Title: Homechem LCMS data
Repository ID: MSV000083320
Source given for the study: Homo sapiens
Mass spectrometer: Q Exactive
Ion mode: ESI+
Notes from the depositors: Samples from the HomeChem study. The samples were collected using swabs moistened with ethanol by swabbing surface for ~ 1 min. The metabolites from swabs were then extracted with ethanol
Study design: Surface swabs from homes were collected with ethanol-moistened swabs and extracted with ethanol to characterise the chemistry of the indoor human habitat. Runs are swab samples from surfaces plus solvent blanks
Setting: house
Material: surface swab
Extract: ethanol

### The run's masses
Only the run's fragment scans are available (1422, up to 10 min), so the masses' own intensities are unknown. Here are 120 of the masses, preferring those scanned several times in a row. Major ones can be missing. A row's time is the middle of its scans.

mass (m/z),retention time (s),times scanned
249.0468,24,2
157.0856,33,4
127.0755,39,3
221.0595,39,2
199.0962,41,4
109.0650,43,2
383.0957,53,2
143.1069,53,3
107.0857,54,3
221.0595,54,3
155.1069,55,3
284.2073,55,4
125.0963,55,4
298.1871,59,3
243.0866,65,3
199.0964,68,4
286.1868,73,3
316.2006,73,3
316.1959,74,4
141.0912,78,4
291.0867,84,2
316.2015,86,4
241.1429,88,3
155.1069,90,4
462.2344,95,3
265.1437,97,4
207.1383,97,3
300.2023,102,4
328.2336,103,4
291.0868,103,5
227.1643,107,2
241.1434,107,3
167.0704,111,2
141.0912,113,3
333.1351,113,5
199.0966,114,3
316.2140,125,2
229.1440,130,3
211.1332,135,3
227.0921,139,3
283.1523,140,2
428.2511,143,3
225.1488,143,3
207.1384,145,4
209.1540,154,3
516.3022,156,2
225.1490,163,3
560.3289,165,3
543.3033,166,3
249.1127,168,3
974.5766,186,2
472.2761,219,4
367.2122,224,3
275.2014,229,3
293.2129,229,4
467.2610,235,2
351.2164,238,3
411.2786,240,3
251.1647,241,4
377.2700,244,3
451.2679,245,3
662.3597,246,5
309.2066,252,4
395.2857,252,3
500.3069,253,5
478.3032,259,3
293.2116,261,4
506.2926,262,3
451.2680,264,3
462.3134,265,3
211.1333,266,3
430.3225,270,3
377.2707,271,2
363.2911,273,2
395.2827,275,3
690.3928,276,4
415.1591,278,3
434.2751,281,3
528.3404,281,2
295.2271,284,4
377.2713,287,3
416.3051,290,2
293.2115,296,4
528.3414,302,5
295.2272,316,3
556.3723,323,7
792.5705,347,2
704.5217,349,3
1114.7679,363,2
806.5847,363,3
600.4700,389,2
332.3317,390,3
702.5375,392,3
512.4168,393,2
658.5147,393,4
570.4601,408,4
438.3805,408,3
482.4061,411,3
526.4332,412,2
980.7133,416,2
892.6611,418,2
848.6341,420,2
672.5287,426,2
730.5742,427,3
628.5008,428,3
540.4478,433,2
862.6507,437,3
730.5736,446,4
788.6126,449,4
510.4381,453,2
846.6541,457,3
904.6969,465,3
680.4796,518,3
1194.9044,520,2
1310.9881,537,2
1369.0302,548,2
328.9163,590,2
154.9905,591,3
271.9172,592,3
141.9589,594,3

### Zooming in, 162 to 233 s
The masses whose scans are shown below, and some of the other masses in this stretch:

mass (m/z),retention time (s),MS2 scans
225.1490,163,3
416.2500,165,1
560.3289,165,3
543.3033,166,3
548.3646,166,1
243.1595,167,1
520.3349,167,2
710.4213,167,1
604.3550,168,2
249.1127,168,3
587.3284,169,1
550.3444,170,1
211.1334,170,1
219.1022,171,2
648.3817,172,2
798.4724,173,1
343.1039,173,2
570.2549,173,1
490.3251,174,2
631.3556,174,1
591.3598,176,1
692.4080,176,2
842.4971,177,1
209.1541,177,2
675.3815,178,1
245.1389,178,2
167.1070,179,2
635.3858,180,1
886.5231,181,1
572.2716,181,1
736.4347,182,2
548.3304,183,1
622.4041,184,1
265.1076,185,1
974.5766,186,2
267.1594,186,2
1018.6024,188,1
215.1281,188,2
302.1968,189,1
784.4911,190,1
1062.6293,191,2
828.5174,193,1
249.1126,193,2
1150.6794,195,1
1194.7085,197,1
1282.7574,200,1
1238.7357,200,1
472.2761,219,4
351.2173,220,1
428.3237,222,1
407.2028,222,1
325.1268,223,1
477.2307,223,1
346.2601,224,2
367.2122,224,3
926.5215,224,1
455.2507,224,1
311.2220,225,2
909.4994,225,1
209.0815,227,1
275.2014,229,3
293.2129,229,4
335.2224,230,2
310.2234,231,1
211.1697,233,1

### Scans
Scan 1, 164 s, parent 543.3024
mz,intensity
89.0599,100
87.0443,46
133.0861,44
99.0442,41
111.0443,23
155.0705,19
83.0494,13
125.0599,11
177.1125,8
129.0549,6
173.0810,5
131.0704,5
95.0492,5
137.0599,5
Fragment formulas: 89.0599 C4H9O2+, 87.0443 C4H7O2+. The ion is C24H47O13+.

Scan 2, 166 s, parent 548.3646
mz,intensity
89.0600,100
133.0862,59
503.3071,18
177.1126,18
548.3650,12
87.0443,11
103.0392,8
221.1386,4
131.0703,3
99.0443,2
Assigned product ions: 503.3071 C22H47O12+, 177.1126 C8H17O4+, 133.0862 C6H13O3+, 103.0392 C4H7O3+, 89.0600 C4H9O2+, 87.0443 C4H7O2+. Likely formula C24H50O12 ([M+NH4]+, ion C24H54NO12+). Class: Organooxygen compounds.
Possible structures for C24H50O12 [M+NH4]+ (probability):
CCOCCOCCOCCOCCOCCOCCOCCOCCOCCOCCOCCO (in silico) (13%)
other (87%)

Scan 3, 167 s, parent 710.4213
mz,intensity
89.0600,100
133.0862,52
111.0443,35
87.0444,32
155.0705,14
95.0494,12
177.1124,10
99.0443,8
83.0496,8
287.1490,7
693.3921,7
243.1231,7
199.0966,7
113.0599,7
By mass alone: 155.0705 C8H11O3+, 133.0862 C6H13O3+, 111.0443 C6H7O2+, 89.0600 C4H9O2+, 87.0444 C4H7O2+. Possible markers: 133.0862 (polyethylene glycol unit), 89.0600 (polyethylene glycol unit). Tentative formulas, best first: C36H60N3O11+, score 0.26. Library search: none.

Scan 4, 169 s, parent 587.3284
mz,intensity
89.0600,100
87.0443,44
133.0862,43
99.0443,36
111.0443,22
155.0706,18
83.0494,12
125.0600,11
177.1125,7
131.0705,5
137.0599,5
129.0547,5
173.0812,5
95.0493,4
Peaks explained: 133.0862 C6H13O3+, 89.0600 C4H9O2+, 87.0443 C4H7O2+. The ion is C26H51O14+.

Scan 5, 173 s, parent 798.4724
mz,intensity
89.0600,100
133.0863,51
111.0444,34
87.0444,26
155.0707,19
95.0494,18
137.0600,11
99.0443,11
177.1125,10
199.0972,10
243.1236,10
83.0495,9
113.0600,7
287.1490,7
By mass alone: 155.0707 C8H11O3+, 133.0863 C6H13O3+, 111.0444 C6H7O2+, 89.0600 C4H9O2+, 87.0444 C4H7O2+. Possible markers: 133.0863 (polyethylene glycol unit), 89.0600 (polyethylene glycol unit). No formula scored well. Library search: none.

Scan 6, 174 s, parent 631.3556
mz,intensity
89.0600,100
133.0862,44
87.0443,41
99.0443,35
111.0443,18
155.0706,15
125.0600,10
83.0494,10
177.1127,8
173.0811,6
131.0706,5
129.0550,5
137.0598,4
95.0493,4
The ion is C28H55O15+.

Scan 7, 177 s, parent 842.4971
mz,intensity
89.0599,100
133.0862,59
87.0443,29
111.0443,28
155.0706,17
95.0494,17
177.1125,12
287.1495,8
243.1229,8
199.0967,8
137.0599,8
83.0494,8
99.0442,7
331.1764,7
[2M+NH4]+ of C18H36O10; best candidate, uncertain: CCOC(=O)COCCOCCOCCOCCOCCOCCOCCO. Another ion of the same compound would help confirm this.

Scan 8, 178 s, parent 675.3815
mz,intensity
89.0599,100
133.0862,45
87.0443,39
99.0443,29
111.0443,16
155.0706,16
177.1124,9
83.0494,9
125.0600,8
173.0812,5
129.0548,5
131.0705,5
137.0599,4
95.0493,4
Assigned product ions: 133.0862 C6H13O3+, 89.0599 C4H9O2+, 87.0443 C4H7O2+. Ion formula probably C30H59O16+.

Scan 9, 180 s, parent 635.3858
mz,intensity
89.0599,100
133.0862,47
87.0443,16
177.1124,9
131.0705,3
Assigned ions: 177.1124 C8H17O4+, 133.0862 C6H13O3+, 89.0599 C4H9O2+, 87.0443 C4H7O2+. Likely HO-PEG14-OH, OCCOCCOCCOCCOCCOCCOCCOCCOCCOCCOCCOCCOCCOCCO (C28H58O15, [M+H]+). Class: Organooxygen compounds.
Possible structures for C28H58O15 [M+H]+ (probability):
HO-PEG14-OH, OCCOCCOCCOCCOCCOCCOCCOCCOCCOCCOCCOCCOCCOCCO (83%)
other (17%)

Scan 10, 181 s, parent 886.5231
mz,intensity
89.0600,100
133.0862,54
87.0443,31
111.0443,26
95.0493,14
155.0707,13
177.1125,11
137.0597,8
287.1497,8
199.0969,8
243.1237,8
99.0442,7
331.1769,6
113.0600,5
By mass alone: 133.0862 C6H13O3+, 111.0443 C6H7O2+, 95.0493 C6H7O+, 89.0600 C4H9O2+, 87.0443 C4H7O2+. Possible markers: 133.0862 (polyethylene glycol unit), 89.0600 (polyethylene glycol unit). No formula scored well. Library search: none.

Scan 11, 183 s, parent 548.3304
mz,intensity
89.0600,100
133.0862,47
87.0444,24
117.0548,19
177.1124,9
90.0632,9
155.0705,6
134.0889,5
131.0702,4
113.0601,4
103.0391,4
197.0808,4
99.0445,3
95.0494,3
Assigned ions: 133.0862 C6H13O3+, 89.0600 C4H9O2+. Likely formula C23H46O13 ([M+NH4]+, ion C23H50NO13+). Class: Carboxylic acids and derivatives.
Possible structures for C23H46O13 [M+NH4]+ (probability):
O=C(O)CCOCCOCCOCCOCCOCCOCCOCCOCCOCCOCCO (20%)
COC(=O)COCCOCCOCCOCCOCCOCCOCCOCCOCCOCCO (12%)
O=COCCOCCOCCOCCOCCOCCOCCOCCOCCOCCOCCO (in silico) (11%)
other (57%)

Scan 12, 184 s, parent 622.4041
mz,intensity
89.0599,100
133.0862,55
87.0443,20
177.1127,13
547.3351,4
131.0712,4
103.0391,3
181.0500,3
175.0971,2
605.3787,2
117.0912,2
Fragments: 133.0862 C6H13O3+, 89.0599 C4H9O2+. Likely formula C27H56O14 ([M+NH4]+, ion C27H60NO14+). Class: Organooxygen compounds.

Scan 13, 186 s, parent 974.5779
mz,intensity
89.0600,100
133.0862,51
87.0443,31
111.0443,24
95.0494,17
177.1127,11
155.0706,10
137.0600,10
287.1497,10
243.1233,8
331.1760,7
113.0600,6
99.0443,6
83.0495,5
By mass alone: 133.0862 C6H13O3+, 111.0443 C6H7O2+, 95.0494 C6H7O+, 89.0600 C4H9O2+, 87.0443 C4H7O2+. Possible markers: 133.0862 (polyethylene glycol unit), 89.0600 (polyethylene glycol unit). No formula scored well. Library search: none.

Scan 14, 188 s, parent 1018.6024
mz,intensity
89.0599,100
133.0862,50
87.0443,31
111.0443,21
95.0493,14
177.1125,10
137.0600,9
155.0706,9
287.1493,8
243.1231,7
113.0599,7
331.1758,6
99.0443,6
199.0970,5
Likely formula C22H44O12 ([2M+NH4]+, ion C44H92NO24+). Another ion of the same compound would help confirm this.

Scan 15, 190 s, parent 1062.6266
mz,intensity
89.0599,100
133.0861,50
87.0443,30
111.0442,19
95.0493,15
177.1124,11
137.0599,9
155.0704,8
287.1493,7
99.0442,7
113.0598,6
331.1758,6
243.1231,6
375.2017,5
By mass alone: 133.0861 C6H13O3+, 111.0442 C6H7O2+, 95.0493 C6H7O+, 89.0599 C4H9O2+, 87.0443 C4H7O2+. Possible markers: 133.0861 (polyethylene glycol unit), 89.0599 (polyethylene glycol unit). No formula scored well. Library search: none.

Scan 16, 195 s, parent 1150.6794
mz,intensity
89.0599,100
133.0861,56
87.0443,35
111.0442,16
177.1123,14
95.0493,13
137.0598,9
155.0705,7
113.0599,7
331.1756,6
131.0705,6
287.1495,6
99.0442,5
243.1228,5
By mass alone: 133.0861 C6H13O3+, 111.0442 C6H7O2+, 95.0493 C6H7O+, 89.0599 C4H9O2+, 87.0443 C4H7O2+. Possible markers: 133.0861 (polyethylene glycol unit), 89.0599 (polyethylene glycol unit). No formula scored well. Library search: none.

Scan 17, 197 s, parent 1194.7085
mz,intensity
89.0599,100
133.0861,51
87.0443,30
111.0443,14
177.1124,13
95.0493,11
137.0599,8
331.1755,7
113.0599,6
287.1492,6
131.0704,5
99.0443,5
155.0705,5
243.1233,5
Likely formula C26H52O14 ([2M+NH4]+, ion C52H108NO28+). Another ion of the same compound would help confirm this.

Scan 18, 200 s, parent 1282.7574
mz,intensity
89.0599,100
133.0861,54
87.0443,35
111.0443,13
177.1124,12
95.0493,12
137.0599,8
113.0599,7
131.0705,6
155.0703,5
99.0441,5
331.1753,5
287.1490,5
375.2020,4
By mass alone: 133.0861 C6H13O3+, 111.0443 C6H7O2+, 95.0493 C6H7O+, 89.0599 C4H9O2+, 87.0443 C4H7O2+. Possible markers: 133.0861 (polyethylene glycol unit), 89.0599 (polyethylene glycol unit). No formula scored well. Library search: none.

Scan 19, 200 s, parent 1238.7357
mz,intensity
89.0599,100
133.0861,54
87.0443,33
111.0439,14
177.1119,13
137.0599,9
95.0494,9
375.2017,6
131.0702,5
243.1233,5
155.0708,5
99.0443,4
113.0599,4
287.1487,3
By mass alone: 133.0861 C6H13O3+, 95.0494 C6H7O+, 89.0599 C4H9O2+, 87.0443 C4H7O2+. Possible markers: 133.0861 (polyethylene glycol unit), 89.0599 (polyethylene glycol unit). No formula scored well. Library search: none.

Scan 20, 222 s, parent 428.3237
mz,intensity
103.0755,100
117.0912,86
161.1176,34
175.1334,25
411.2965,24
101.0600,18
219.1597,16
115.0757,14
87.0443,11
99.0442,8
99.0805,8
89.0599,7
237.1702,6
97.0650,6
Fragment formulas: 175.1334 C9H19O3+, 161.1176 C8H17O3+, 117.0912 C6H13O2+, 103.0755 C5H11O2+. Likely formula C20H42O8 ([M+NH4]+, ion C20H46NO8+). Class: Glycerolipids.

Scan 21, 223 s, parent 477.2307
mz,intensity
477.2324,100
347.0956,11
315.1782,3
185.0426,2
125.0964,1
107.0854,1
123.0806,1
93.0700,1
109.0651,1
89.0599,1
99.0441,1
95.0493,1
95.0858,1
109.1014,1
Likely formula C20H38O11 ([M+Na]+, ion C20H38NaO11+). Class: Fatty Acyls. Another ion of the same compound would help confirm this.

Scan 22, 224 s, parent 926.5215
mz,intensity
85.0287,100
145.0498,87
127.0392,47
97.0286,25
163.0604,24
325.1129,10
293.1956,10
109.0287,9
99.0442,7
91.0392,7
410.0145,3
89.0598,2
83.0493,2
Likely formula C20H38O11 ([2M+NH4]+, ion C40H80NO22+). Another ion of the same compound would help confirm this.

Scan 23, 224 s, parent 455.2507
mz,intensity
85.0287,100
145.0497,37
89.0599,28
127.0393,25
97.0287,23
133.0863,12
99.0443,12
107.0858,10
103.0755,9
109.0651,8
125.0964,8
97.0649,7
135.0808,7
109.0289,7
Appears at about the same time as scan 22, and together they fit one molecule, C20H38O11, as [2M+NH4]+ there and [M+H]+ here. From this scan alone: By mass alone: 133.0863 C6H13O3+, 127.0393 C6H7O3+, 97.0287 C5H5O2+, 89.0599 C4H9O2+, 85.0287 C4H5O2+. Possible markers: 89.0599 (polyethylene glycol unit). No formula scored well. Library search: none.

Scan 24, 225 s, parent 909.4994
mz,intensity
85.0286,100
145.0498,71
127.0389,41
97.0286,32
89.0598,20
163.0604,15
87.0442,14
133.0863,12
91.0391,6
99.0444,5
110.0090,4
By mass alone: 133.0863 C6H13O3+, 97.0286 C5H5O2+, 89.0598 C4H9O2+, 87.0442 C4H7O2+, 85.0286 C4H5O2+. Possible markers: 89.0598 (polyethylene glycol unit). No formula scored well. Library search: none.

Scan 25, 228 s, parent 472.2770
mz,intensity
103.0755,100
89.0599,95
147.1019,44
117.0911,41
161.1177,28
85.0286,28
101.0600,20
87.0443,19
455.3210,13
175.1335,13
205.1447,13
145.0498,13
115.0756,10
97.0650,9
Comes out with scan 21, and together they fit one molecule, C20H38O11, as [M+Na]+ there and [M+NH4]+ here. The ion is then C20H42NO11+.
Possible structures for C20H38O11 [M+NH4]+ (probability):
CCCCCCCCOC1OC(CO)C(OC2OC(CO)C(O)C(O)C2O)C(O)C1O (14%)
other (86%)

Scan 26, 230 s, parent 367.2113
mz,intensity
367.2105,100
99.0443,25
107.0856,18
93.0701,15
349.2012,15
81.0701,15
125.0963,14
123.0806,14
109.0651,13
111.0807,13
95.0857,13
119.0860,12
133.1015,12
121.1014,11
Peaks explained: 107.0856 C8H11+, 99.0443 C5H7O2+, 93.0701 C7H9+. Ion formula probably C20H31O6+.

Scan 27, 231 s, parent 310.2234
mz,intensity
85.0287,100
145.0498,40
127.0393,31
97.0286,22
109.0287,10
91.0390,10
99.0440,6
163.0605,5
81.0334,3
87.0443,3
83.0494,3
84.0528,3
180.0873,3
Peaks explained: 145.0498 C6H9O4+, 127.0393 C6H7O3+, 109.0287 C6H5O2+, 97.0286 C5H5O2+, 91.0390 C3H7O3+, 85.0287 C4H5O2+. [M+NH4]+ of C14H28O6; a weak lead is Octyl beta-D-glucopyranoside, CCCCCCCCOC1OC(CO)C(O)C(O)C1O or something close to it.

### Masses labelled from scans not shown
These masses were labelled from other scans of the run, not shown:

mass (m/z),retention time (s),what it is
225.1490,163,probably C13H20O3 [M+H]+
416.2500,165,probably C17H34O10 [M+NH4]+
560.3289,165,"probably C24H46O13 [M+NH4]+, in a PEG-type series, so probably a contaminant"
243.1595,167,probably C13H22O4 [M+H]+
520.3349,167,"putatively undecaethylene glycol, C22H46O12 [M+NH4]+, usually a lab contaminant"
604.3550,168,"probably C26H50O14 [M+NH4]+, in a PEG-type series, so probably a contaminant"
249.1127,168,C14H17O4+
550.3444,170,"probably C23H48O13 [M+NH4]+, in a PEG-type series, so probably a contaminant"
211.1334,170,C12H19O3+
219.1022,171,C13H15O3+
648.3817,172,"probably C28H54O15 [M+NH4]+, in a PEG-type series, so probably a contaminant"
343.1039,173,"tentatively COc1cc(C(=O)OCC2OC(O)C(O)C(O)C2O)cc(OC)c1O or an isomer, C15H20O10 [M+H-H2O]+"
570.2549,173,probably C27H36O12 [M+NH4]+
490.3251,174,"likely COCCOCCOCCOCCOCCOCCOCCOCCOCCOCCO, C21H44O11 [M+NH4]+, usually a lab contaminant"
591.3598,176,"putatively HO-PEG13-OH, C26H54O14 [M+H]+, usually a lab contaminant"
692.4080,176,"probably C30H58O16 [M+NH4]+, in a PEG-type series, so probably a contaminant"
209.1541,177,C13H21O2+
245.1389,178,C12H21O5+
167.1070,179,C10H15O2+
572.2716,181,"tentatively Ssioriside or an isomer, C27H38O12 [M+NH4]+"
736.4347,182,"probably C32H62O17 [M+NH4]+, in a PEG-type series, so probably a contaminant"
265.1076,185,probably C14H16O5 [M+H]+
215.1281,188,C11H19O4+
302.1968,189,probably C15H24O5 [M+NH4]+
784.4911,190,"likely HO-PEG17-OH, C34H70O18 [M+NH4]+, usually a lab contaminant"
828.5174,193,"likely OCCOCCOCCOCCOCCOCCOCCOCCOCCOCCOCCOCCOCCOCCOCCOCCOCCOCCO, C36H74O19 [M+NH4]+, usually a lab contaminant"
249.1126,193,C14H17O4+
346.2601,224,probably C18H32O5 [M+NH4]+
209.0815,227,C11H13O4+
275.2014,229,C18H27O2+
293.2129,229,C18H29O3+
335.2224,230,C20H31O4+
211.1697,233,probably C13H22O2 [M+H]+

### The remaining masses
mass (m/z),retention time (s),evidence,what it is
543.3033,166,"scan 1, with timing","probably [M+H]+ of the molecule that gives 560.3289 (C24H46O13), in a PEG-type series, so probably a contaminant"
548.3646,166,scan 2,"probably C24H50O12 [M+NH4]+, in a PEG-type series, so probably a contaminant"
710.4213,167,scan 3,unassigned
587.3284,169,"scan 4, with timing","probably [M+H]+ of the molecule that gives 604.3550 (C26H50O14), in a PEG-type series, so probably a contaminant"
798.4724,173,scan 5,unassigned
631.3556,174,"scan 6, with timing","probably [M+H]+ of the molecule that gives 648.3817 (C28H54O15), in a PEG-type series, so probably a contaminant"
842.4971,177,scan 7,"tentatively CCOC(=O)COCCOCCOCCOCCOCCOCCOCCO, C18H36O10 [2M+NH4]+, usually a lab contaminant"
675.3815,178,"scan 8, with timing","probably [M+H]+ of the molecule that gives 692.4080 (C30H58O16), in a PEG-type series, so probably a contaminant"
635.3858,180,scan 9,"likely HO-PEG14-OH, C28H58O15 [M+H]+, usually a lab contaminant"
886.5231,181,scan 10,unassigned
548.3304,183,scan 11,probably C23H46O13 [M+NH4]+
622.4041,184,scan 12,probably C27H56O14 [M+NH4]+
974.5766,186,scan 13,unassigned
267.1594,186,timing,probably [M+H-H2O]+ of the molecule that gives 302.1968 (C15H24O5)
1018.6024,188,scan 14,probably C22H44O12 [2M+NH4]+
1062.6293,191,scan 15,unassigned
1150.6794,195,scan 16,unassigned
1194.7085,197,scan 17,probably C26H52O14 [2M+NH4]+
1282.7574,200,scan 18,unassigned
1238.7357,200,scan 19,unassigned
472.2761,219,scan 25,probably C20H38O11 [M+NH4]+
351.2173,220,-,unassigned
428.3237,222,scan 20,probably C20H42O8 [M+NH4]+
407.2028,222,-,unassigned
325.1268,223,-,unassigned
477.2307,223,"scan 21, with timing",probably [M+Na]+ of the molecule that gives 472.2761 (C20H38O11)
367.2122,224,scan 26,tentatively C20H31O6+
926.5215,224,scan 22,probably C20H38O11 [2M+NH4]+
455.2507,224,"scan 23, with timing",probably [M+H]+ of the molecule that gives 926.5215 (C20H38O11)
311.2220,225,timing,probably [M+H-H2O]+ of the molecule that gives 346.2601 (C18H32O5)
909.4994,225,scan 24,unassigned
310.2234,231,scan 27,"tentatively Octyl beta-D-glucopyranoside or an isomer, C14H28O6 [M+NH4]+, usually a lab contaminant"

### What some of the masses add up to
- At 165 s, 2 masses probably come from one molecule, C24H46O13, in a PEG-type series, so probably a contaminant: 560.3289 [M+NH4]+ and 543.3033 [M+H]+.
- At 168 s, 2 masses probably come from one molecule, C26H50O14, in a PEG-type series, so probably a contaminant: 604.3550 [M+NH4]+ and 587.3284 [M+H]+.
- At 172 s, 2 masses probably come from one molecule, C28H54O15, in a PEG-type series, so probably a contaminant: 648.3817 [M+NH4]+ and 631.3556 [M+H]+.
- At 176 s, 2 masses probably come from one molecule, C30H58O16, in a PEG-type series, so probably a contaminant: 692.4080 [M+NH4]+ and 675.3815 [M+H]+.
- At 189 s, 2 masses probably come from one molecule, C15H24O5: 302.1968 [M+NH4]+ and 267.1594 [M+H-H2O]+.
- At 219 s, 2 masses probably come from one molecule, C20H38O11: 472.2761 [M+NH4]+ and 477.2307 [M+Na]+.
- At 224 s, 2 masses probably come from one molecule, C18H32O5: 346.2601 [M+NH4]+ and 311.2220 [M+H-H2O]+.
- At 224 s, 2 masses probably come from one molecule, C20H38O11: 926.5215 [2M+NH4]+ and 455.2507 [M+H]+.